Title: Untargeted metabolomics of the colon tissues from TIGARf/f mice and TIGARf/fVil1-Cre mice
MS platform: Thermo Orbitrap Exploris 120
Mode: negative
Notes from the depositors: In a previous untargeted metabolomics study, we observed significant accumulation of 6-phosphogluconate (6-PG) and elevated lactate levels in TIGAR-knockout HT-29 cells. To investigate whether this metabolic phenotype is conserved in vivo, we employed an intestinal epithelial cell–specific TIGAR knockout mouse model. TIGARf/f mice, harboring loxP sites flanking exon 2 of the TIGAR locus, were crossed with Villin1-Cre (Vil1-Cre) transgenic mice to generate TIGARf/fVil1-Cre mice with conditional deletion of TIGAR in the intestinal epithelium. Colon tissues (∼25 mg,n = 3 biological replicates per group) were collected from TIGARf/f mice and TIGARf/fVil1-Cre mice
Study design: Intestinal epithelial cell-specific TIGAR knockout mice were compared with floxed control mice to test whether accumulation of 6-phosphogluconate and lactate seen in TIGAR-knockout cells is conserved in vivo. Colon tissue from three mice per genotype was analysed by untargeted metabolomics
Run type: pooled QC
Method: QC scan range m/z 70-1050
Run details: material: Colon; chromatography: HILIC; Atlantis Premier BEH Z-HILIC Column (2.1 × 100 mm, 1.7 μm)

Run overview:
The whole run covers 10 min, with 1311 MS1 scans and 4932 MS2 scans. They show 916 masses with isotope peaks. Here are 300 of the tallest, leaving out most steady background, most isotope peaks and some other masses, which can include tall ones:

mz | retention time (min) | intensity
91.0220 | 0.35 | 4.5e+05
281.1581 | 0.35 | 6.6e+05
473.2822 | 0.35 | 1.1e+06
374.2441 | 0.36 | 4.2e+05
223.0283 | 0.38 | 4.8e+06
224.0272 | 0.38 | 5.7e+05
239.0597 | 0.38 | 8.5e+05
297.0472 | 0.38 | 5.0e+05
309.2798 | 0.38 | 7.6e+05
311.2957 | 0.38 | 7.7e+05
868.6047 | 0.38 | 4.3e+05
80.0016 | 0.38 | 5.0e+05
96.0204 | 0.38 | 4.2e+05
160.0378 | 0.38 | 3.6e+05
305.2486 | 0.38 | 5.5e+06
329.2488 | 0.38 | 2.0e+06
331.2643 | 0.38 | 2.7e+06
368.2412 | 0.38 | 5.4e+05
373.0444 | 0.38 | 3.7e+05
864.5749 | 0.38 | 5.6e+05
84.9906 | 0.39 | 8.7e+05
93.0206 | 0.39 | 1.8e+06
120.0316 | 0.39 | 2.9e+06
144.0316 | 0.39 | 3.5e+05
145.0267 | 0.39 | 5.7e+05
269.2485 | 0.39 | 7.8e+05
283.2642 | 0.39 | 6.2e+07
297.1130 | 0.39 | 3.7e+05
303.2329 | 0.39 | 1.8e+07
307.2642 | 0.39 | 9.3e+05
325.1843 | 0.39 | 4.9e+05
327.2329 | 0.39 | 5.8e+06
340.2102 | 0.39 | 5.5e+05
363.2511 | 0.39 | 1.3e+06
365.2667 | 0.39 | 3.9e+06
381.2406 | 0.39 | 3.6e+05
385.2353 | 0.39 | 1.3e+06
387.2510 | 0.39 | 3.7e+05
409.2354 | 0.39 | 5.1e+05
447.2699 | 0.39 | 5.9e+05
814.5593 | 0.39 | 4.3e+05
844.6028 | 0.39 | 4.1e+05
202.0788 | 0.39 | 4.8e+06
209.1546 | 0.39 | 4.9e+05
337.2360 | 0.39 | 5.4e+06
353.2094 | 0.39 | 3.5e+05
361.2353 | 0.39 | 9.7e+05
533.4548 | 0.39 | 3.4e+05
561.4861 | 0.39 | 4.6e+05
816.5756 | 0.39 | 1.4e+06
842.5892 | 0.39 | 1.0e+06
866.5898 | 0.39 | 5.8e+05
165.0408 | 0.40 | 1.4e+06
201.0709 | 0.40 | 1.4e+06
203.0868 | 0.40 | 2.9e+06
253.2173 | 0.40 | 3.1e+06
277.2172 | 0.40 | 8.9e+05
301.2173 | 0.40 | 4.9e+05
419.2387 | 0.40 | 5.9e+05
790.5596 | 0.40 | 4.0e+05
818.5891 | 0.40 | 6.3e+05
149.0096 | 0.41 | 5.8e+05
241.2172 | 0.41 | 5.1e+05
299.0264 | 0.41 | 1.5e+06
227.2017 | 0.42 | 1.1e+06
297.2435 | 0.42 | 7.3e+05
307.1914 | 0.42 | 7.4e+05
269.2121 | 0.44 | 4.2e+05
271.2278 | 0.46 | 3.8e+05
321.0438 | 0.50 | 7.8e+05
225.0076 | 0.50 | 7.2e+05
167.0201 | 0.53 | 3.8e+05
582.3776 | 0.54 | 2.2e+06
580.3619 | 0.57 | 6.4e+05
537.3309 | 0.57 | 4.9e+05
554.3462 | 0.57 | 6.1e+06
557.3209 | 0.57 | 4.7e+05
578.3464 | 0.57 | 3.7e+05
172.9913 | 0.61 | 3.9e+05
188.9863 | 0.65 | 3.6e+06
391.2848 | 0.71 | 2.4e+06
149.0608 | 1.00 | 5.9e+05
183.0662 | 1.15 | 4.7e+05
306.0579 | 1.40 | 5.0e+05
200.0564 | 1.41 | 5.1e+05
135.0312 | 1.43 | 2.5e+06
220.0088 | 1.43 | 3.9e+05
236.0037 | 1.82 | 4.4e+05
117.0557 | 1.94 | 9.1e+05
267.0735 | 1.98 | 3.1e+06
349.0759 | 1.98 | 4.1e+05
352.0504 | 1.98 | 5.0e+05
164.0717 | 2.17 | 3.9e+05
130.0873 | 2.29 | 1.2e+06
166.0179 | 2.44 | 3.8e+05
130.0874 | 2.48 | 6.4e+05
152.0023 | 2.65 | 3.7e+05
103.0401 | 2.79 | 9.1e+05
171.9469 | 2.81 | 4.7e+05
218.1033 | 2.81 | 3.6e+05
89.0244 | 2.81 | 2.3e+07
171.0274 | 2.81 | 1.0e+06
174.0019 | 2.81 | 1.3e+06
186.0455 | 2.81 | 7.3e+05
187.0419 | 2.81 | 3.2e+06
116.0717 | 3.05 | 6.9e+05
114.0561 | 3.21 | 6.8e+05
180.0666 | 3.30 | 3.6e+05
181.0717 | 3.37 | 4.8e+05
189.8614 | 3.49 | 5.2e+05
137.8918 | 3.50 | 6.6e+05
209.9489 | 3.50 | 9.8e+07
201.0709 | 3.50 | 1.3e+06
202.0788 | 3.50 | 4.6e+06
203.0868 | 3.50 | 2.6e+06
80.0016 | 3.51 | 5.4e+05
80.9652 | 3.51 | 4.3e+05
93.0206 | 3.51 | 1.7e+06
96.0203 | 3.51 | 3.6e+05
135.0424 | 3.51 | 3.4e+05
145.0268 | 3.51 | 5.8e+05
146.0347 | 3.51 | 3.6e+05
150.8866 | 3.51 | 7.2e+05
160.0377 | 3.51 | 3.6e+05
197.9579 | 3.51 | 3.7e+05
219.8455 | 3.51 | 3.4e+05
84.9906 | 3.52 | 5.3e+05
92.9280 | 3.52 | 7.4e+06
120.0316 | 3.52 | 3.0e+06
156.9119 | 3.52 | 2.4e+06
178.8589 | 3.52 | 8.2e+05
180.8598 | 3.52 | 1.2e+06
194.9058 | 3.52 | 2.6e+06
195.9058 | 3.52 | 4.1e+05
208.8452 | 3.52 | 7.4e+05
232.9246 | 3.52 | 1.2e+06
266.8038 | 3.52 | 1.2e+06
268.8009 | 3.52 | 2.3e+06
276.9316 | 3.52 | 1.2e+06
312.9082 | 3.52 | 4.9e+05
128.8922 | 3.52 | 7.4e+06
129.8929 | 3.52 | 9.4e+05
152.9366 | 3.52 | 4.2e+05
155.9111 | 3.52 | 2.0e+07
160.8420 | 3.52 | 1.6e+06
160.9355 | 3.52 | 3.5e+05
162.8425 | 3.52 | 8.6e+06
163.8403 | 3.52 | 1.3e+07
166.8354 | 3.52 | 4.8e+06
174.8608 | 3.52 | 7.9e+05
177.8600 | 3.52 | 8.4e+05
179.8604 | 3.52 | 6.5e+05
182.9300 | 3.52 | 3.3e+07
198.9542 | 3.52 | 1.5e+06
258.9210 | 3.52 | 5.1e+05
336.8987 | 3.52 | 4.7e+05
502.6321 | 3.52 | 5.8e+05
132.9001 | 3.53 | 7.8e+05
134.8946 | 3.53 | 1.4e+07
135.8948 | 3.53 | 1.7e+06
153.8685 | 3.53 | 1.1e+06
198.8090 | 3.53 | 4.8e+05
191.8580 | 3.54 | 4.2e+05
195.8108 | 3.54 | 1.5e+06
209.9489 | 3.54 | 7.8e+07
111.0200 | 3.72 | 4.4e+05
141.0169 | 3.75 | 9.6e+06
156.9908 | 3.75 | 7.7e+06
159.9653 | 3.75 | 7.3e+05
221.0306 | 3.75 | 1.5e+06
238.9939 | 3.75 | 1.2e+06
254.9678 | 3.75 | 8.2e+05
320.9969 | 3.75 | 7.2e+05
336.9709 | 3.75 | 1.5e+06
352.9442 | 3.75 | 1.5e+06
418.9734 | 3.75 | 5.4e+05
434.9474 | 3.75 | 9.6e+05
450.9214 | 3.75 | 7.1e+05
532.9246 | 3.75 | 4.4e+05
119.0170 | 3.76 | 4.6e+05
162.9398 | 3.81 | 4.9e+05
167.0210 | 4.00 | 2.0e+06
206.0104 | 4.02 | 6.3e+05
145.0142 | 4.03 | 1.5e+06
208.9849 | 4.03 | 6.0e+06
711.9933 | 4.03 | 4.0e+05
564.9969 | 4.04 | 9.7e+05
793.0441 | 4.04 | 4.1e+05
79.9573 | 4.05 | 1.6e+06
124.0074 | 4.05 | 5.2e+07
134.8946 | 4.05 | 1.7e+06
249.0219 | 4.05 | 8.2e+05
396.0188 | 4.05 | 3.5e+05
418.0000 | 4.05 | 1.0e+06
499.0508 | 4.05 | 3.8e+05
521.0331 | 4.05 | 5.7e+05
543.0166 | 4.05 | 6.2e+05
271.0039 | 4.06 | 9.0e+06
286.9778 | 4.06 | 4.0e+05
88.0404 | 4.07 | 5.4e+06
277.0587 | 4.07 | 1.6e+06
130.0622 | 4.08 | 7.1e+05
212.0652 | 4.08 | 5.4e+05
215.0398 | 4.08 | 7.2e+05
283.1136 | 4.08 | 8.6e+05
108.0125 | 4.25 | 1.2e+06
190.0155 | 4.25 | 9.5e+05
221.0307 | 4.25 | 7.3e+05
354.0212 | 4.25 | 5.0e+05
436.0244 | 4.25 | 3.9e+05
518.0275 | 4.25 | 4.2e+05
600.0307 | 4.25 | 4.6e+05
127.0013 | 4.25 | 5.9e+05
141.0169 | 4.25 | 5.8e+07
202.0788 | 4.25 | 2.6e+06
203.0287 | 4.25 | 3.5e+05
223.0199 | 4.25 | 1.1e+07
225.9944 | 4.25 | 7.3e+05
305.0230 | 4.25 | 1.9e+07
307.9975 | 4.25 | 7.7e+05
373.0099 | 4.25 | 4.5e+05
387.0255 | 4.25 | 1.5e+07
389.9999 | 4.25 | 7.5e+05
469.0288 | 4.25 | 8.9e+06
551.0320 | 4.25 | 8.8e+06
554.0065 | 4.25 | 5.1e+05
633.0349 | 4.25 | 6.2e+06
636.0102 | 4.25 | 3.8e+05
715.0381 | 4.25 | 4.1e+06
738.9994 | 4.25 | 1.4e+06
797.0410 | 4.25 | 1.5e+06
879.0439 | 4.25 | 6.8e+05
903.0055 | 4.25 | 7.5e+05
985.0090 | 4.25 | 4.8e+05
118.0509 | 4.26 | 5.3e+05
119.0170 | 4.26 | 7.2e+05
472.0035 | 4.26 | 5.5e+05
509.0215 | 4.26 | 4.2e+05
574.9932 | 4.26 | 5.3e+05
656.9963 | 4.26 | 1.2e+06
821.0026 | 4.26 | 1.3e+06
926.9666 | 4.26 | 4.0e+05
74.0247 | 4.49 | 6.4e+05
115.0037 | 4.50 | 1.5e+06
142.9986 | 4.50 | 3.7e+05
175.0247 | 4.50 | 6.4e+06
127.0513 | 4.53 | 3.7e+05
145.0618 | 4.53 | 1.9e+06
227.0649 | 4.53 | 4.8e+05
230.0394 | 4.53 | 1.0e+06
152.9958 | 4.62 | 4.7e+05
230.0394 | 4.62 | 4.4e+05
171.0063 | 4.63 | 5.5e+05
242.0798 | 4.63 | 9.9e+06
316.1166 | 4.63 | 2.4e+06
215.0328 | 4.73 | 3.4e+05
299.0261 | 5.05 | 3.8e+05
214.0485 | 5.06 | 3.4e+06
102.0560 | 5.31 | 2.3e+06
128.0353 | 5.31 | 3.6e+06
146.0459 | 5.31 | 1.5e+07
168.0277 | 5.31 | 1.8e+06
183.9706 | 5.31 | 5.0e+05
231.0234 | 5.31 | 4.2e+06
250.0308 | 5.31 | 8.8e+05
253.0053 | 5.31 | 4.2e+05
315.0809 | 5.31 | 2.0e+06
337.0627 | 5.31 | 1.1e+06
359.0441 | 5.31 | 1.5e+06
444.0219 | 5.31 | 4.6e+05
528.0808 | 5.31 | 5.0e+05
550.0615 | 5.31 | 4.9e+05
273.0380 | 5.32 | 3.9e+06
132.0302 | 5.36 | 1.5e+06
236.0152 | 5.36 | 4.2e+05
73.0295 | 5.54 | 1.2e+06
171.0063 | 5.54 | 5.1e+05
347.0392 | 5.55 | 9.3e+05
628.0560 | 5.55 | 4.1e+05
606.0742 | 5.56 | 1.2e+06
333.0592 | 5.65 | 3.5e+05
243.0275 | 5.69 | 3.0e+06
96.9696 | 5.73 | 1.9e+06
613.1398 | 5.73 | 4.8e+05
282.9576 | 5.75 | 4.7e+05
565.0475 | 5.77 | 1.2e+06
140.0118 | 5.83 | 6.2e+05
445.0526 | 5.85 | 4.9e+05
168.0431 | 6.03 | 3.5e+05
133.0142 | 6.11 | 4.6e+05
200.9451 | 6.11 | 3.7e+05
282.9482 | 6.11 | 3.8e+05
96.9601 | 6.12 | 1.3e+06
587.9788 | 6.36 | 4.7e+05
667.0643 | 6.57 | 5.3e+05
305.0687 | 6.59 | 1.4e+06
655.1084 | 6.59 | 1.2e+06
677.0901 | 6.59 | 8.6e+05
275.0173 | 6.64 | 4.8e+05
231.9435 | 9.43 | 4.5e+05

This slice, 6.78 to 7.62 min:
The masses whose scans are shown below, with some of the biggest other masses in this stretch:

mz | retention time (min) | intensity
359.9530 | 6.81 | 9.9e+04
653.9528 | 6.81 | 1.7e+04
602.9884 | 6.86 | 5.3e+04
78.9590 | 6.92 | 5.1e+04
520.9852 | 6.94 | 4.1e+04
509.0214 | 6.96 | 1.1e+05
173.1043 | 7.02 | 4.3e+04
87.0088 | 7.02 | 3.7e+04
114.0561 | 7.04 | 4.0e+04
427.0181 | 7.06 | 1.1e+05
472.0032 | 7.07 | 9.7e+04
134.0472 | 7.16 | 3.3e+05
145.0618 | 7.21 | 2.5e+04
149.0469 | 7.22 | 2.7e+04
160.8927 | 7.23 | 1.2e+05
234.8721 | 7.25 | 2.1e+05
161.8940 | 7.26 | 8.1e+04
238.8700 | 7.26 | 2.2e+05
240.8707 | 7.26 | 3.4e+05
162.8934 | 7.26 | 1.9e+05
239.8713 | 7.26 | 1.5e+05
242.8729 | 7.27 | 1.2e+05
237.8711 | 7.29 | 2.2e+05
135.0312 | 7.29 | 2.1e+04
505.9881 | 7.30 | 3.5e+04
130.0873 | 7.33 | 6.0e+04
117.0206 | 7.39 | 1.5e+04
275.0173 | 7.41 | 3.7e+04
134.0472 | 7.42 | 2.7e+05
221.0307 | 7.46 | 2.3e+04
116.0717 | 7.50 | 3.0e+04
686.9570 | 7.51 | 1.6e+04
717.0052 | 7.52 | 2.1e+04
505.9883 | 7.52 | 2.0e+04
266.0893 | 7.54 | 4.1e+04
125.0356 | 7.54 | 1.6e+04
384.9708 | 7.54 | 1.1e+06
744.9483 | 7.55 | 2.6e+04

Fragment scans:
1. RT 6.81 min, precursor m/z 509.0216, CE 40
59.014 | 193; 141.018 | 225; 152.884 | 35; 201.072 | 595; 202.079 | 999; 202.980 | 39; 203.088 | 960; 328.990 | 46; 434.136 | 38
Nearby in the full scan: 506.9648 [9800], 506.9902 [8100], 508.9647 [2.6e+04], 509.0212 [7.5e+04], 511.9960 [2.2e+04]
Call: Reads as copper adduct ion (CuC15H18N4O12-). (p = 0.65)

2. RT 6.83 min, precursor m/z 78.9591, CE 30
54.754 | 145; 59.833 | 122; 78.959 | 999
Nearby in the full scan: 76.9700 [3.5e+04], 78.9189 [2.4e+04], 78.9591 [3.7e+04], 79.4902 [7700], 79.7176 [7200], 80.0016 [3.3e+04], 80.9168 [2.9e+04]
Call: The ion is O3P-. Possibly formed in the source.

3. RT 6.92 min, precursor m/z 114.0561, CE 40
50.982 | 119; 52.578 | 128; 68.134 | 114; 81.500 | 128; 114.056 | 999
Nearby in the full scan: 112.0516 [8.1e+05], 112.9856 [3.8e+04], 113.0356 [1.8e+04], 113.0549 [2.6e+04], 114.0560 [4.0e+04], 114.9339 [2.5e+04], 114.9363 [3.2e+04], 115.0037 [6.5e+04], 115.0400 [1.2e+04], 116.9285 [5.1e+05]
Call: Ion formula probably C5H8NO2-. This scan alone may not settle the call.

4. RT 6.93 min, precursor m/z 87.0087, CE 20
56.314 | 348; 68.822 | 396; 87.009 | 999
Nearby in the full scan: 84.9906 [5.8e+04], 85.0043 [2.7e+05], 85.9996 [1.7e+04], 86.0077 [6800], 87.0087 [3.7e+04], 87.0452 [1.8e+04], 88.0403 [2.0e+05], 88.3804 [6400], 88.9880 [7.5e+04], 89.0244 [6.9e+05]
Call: The ion is C3H3O3-. Possibly formed in the source.

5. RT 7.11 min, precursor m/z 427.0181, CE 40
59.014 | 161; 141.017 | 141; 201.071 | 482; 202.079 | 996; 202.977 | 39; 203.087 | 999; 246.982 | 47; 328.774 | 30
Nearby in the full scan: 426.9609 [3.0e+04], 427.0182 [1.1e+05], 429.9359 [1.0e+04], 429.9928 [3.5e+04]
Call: Small ions: 59.014 C2H3O2-. Ranked ion formulas (unconfirmed): C18H11N4O5S2-, score 0.13.

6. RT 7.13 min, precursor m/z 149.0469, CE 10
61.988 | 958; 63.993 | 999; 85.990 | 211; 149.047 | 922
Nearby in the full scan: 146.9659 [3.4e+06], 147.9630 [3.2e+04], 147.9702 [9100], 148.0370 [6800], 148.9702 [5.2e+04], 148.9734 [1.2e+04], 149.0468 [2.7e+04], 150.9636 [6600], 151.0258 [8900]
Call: Ion formula probably C6H5N4O-. Much of the strong signal is not assigned to this ion. The spectrum may be mixed.

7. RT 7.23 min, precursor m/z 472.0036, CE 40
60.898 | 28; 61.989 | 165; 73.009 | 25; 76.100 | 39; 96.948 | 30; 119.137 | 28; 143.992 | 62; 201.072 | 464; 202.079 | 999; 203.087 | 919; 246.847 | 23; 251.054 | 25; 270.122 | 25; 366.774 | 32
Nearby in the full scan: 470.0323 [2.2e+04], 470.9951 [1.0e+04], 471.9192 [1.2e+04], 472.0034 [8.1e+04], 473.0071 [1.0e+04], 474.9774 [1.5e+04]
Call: Reads as copper adduct ion (CuC14H16N3O10Na-). (p = 0.63)

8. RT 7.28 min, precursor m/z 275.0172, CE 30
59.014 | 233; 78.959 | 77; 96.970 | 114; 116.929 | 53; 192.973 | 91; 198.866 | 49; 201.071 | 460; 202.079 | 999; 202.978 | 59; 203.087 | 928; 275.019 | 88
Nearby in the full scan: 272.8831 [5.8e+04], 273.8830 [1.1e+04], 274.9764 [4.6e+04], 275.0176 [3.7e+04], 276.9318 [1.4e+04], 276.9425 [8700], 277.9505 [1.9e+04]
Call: The ion is C6H12O10P-. Much of the strong signal is not assigned to this ion. The spectrum may be mixed.

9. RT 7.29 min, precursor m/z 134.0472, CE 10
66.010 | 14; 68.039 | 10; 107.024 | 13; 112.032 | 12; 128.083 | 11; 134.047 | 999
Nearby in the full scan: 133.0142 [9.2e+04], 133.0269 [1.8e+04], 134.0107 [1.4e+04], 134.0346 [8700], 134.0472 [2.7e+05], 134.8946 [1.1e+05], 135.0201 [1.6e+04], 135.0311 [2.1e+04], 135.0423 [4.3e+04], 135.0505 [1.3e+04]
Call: The ion is C5H4N5-.

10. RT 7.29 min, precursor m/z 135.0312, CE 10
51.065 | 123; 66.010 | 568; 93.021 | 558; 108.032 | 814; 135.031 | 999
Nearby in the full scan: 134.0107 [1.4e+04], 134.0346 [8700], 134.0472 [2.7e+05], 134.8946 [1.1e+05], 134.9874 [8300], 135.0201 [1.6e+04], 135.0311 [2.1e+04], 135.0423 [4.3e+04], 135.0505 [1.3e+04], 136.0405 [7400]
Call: The ion is C5H3N4O-. (p = 1.00) The spectrum may be mixed.

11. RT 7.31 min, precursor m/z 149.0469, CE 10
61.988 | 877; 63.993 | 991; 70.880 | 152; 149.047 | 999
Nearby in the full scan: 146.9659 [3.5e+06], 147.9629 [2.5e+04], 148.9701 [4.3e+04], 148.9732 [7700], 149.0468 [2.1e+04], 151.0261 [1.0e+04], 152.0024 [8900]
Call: Ion formula probably C6H5N4O-. Much of the strong signal is not assigned to this ion. The spectrum may be mixed.

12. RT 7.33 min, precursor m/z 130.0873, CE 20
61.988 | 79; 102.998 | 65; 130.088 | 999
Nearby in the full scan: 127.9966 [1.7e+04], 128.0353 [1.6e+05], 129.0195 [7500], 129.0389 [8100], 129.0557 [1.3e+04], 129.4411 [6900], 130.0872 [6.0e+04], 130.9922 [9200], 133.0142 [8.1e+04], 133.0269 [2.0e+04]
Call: The ion is C6H12NO2-. This scan alone may not settle the call.

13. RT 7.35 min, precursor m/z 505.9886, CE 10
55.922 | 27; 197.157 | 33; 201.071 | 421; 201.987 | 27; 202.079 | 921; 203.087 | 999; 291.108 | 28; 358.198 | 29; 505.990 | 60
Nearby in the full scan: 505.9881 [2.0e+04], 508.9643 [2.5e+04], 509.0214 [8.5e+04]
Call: Reads as copper adduct ion (CuC13H18N3O12Cl-). (p = 0.57)

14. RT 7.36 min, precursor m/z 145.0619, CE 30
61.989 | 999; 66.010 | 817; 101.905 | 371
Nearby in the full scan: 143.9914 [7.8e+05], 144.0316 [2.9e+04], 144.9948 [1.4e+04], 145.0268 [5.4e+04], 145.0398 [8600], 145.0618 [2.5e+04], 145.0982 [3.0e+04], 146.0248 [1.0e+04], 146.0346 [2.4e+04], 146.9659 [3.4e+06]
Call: The ion is C5H9N2O3-. The spectrum may be mixed.

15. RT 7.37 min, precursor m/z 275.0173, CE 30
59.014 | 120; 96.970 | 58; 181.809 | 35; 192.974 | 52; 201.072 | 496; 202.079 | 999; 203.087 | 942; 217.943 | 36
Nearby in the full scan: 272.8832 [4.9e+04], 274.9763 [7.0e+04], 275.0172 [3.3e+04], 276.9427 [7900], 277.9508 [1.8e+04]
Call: The ion is C6H12O10P-. Much of the strong signal is not assigned to this ion. The spectrum may be mixed.

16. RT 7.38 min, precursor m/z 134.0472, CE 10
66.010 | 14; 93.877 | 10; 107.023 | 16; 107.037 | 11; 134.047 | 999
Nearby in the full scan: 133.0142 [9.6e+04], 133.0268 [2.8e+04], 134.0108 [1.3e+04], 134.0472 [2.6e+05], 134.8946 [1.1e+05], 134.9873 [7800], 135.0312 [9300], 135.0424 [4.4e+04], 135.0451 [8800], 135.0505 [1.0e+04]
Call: The ion is C5H4N5-. (p = 1.00).
Fragment ions: m/z 107.037 C4H3N4- (HCN lost); m/z 134.047 precursor

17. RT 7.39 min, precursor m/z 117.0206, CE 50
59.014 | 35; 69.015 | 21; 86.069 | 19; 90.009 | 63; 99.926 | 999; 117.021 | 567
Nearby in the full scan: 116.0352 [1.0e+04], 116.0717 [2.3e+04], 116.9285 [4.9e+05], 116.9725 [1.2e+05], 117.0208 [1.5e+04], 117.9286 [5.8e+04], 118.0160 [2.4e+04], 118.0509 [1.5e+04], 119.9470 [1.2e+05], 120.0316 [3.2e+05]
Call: Reads as inorganic or metal-containing ion. This scan alone may not settle the call. (p = 0.78) The spectrum may be mixed.

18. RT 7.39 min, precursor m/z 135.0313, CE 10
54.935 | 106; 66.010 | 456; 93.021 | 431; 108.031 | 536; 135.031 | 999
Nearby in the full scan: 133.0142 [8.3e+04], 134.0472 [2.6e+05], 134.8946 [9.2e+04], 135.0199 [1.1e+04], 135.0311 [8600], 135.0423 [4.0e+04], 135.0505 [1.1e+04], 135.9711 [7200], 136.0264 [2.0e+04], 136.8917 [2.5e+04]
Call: The ion is C5H3N4O-. (p = 1.00) The spectrum may be mixed.

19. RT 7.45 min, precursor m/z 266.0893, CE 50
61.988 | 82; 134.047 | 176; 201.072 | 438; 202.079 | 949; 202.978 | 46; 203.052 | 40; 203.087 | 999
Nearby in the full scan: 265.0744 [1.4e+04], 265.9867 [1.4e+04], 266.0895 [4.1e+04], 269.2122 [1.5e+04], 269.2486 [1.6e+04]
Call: Ion formula probably C10H12N5O4-. Much of the strong signal is not assigned to this ion.

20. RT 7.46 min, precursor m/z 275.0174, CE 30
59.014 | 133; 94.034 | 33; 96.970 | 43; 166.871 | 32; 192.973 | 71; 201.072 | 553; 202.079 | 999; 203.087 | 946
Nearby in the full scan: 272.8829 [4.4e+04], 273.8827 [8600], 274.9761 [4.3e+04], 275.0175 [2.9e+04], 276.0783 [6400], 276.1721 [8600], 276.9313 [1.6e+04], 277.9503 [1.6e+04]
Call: The ion is C6H12O10P-. Much of the strong signal is not assigned to this ion. The spectrum may be mixed.

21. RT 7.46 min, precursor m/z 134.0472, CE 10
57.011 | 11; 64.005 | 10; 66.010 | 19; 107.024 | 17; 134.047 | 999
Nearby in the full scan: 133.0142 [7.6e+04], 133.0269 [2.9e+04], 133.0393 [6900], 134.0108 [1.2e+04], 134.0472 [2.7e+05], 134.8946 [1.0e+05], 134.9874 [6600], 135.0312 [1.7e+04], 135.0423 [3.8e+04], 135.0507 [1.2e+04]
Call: The ion is C5H4N5-. (p = 1.00)

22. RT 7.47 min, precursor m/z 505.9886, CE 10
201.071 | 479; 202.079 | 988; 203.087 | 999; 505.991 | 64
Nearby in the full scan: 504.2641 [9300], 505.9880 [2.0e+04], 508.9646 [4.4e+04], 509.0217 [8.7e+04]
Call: Reads as copper adduct ion (CuC13H18N3O12Cl-). (p = 0.57)

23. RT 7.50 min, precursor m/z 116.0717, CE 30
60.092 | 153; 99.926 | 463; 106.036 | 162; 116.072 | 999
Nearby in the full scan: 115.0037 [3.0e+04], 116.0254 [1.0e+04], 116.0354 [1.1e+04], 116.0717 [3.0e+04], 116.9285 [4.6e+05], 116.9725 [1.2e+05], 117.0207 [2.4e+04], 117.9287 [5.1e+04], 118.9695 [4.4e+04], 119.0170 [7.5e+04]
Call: Ion formula probably C5H10NO2-.

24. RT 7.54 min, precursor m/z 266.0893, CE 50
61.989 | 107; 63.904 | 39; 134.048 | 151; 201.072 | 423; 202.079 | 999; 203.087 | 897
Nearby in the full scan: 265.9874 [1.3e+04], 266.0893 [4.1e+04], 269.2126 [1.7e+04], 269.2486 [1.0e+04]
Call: Ion formula probably C10H12N5O4-. Much of the strong signal is not assigned to this ion.

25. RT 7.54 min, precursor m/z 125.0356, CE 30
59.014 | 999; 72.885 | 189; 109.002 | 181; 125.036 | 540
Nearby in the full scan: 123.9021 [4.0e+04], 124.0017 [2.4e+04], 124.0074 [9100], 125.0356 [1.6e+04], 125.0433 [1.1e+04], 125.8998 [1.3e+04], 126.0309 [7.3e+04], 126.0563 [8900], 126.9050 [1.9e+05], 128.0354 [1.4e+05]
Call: Ion formula probably C5H5N2O2-. (p = 0.65).
Fragment ions: m/z 59.014 C2H3O2- (C3H2N2 lost); m/z 125.036 precursor

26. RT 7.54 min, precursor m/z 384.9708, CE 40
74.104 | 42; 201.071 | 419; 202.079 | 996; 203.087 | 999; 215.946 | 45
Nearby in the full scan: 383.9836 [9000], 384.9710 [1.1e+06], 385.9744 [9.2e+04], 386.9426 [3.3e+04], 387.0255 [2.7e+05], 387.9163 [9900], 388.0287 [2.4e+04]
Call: Ranked ion formulas (unconfirmed): C16H11Cl2O5S-, score 0.17.

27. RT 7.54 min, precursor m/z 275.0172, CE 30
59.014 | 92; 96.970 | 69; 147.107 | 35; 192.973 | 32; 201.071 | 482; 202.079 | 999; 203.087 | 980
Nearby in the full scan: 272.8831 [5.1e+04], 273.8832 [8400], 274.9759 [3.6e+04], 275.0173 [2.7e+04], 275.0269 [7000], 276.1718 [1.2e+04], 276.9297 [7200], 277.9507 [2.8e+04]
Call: The ion is C6H12O10P-. Much of the strong signal is not assigned to this ion. The spectrum may be mixed.

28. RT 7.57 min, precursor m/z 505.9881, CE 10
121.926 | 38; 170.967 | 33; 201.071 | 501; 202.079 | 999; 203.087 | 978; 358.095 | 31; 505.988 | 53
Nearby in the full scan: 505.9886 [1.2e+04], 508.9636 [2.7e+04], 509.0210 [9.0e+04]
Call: Reads as copper adduct ion (CuC13H18N3O12Cl-). (p = 0.57)

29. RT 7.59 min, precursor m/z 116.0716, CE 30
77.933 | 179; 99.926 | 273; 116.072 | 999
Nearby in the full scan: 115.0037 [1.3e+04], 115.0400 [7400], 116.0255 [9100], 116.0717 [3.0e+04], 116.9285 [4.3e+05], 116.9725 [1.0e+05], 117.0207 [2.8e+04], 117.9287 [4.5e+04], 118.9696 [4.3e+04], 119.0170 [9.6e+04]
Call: Ion formula probably C5H10NO2-. This scan alone may not settle the call.

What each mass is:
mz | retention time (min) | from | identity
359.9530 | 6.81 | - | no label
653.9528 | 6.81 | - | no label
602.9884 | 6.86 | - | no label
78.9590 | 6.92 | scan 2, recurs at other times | probably O3P- (perhaps background, or a peak's tail)
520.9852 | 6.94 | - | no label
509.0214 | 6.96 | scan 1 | probably a copper adduct ion
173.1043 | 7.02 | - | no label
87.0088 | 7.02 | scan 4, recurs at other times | probably C3H3O3- (perhaps background, or a peak's tail)
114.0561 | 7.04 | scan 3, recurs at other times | tentatively C5H8NO2- (perhaps background, or a peak's tail)
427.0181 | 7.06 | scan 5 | no label
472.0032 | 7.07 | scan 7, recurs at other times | probably a copper adduct ion (perhaps background, or a peak's tail)
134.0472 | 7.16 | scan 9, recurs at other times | probably C5H4N5- (perhaps background, or a peak's tail)
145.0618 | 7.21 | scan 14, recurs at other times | probably C5H9N2O3- (the spectrum may be mixed) (perhaps background, or a peak's tail)
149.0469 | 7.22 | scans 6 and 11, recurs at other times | tentatively C6H5N4O- (the spectrum may be mixed) (perhaps background, or a peak's tail)
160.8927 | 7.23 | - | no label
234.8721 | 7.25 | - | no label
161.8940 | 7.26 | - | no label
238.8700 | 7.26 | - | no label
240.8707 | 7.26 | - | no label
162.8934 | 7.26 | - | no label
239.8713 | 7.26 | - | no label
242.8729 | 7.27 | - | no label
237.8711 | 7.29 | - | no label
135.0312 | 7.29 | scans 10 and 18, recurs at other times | C5H3N4O- (the spectrum may be mixed) (perhaps background, or a peak's tail)
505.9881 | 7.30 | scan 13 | probably a copper adduct ion
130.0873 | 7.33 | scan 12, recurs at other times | probably C6H12NO2- (perhaps background, or a peak's tail)
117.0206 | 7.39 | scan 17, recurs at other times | probably an inorganic or metal-containing ion (perhaps background, or a peak's tail)
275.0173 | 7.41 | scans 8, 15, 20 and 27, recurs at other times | probably C6H12O10P- (the spectrum may be mixed) (perhaps background, or a peak's tail)
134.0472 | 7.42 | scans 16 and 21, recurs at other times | C5H4N5- (perhaps background, or a peak's tail)
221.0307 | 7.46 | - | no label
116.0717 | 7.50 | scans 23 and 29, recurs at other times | tentatively C5H10NO2- (perhaps background, or a peak's tail)
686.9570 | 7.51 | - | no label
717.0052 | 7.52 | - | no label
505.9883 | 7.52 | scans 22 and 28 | probably a copper adduct ion
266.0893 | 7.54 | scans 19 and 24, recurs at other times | tentatively C10H12N5O4- (the spectrum may be mixed) (perhaps background, or a peak's tail)
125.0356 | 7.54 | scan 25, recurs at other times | tentatively C5H5N2O2- (perhaps background, or a peak's tail)
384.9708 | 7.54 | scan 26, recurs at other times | no label (perhaps background, or a peak's tail)
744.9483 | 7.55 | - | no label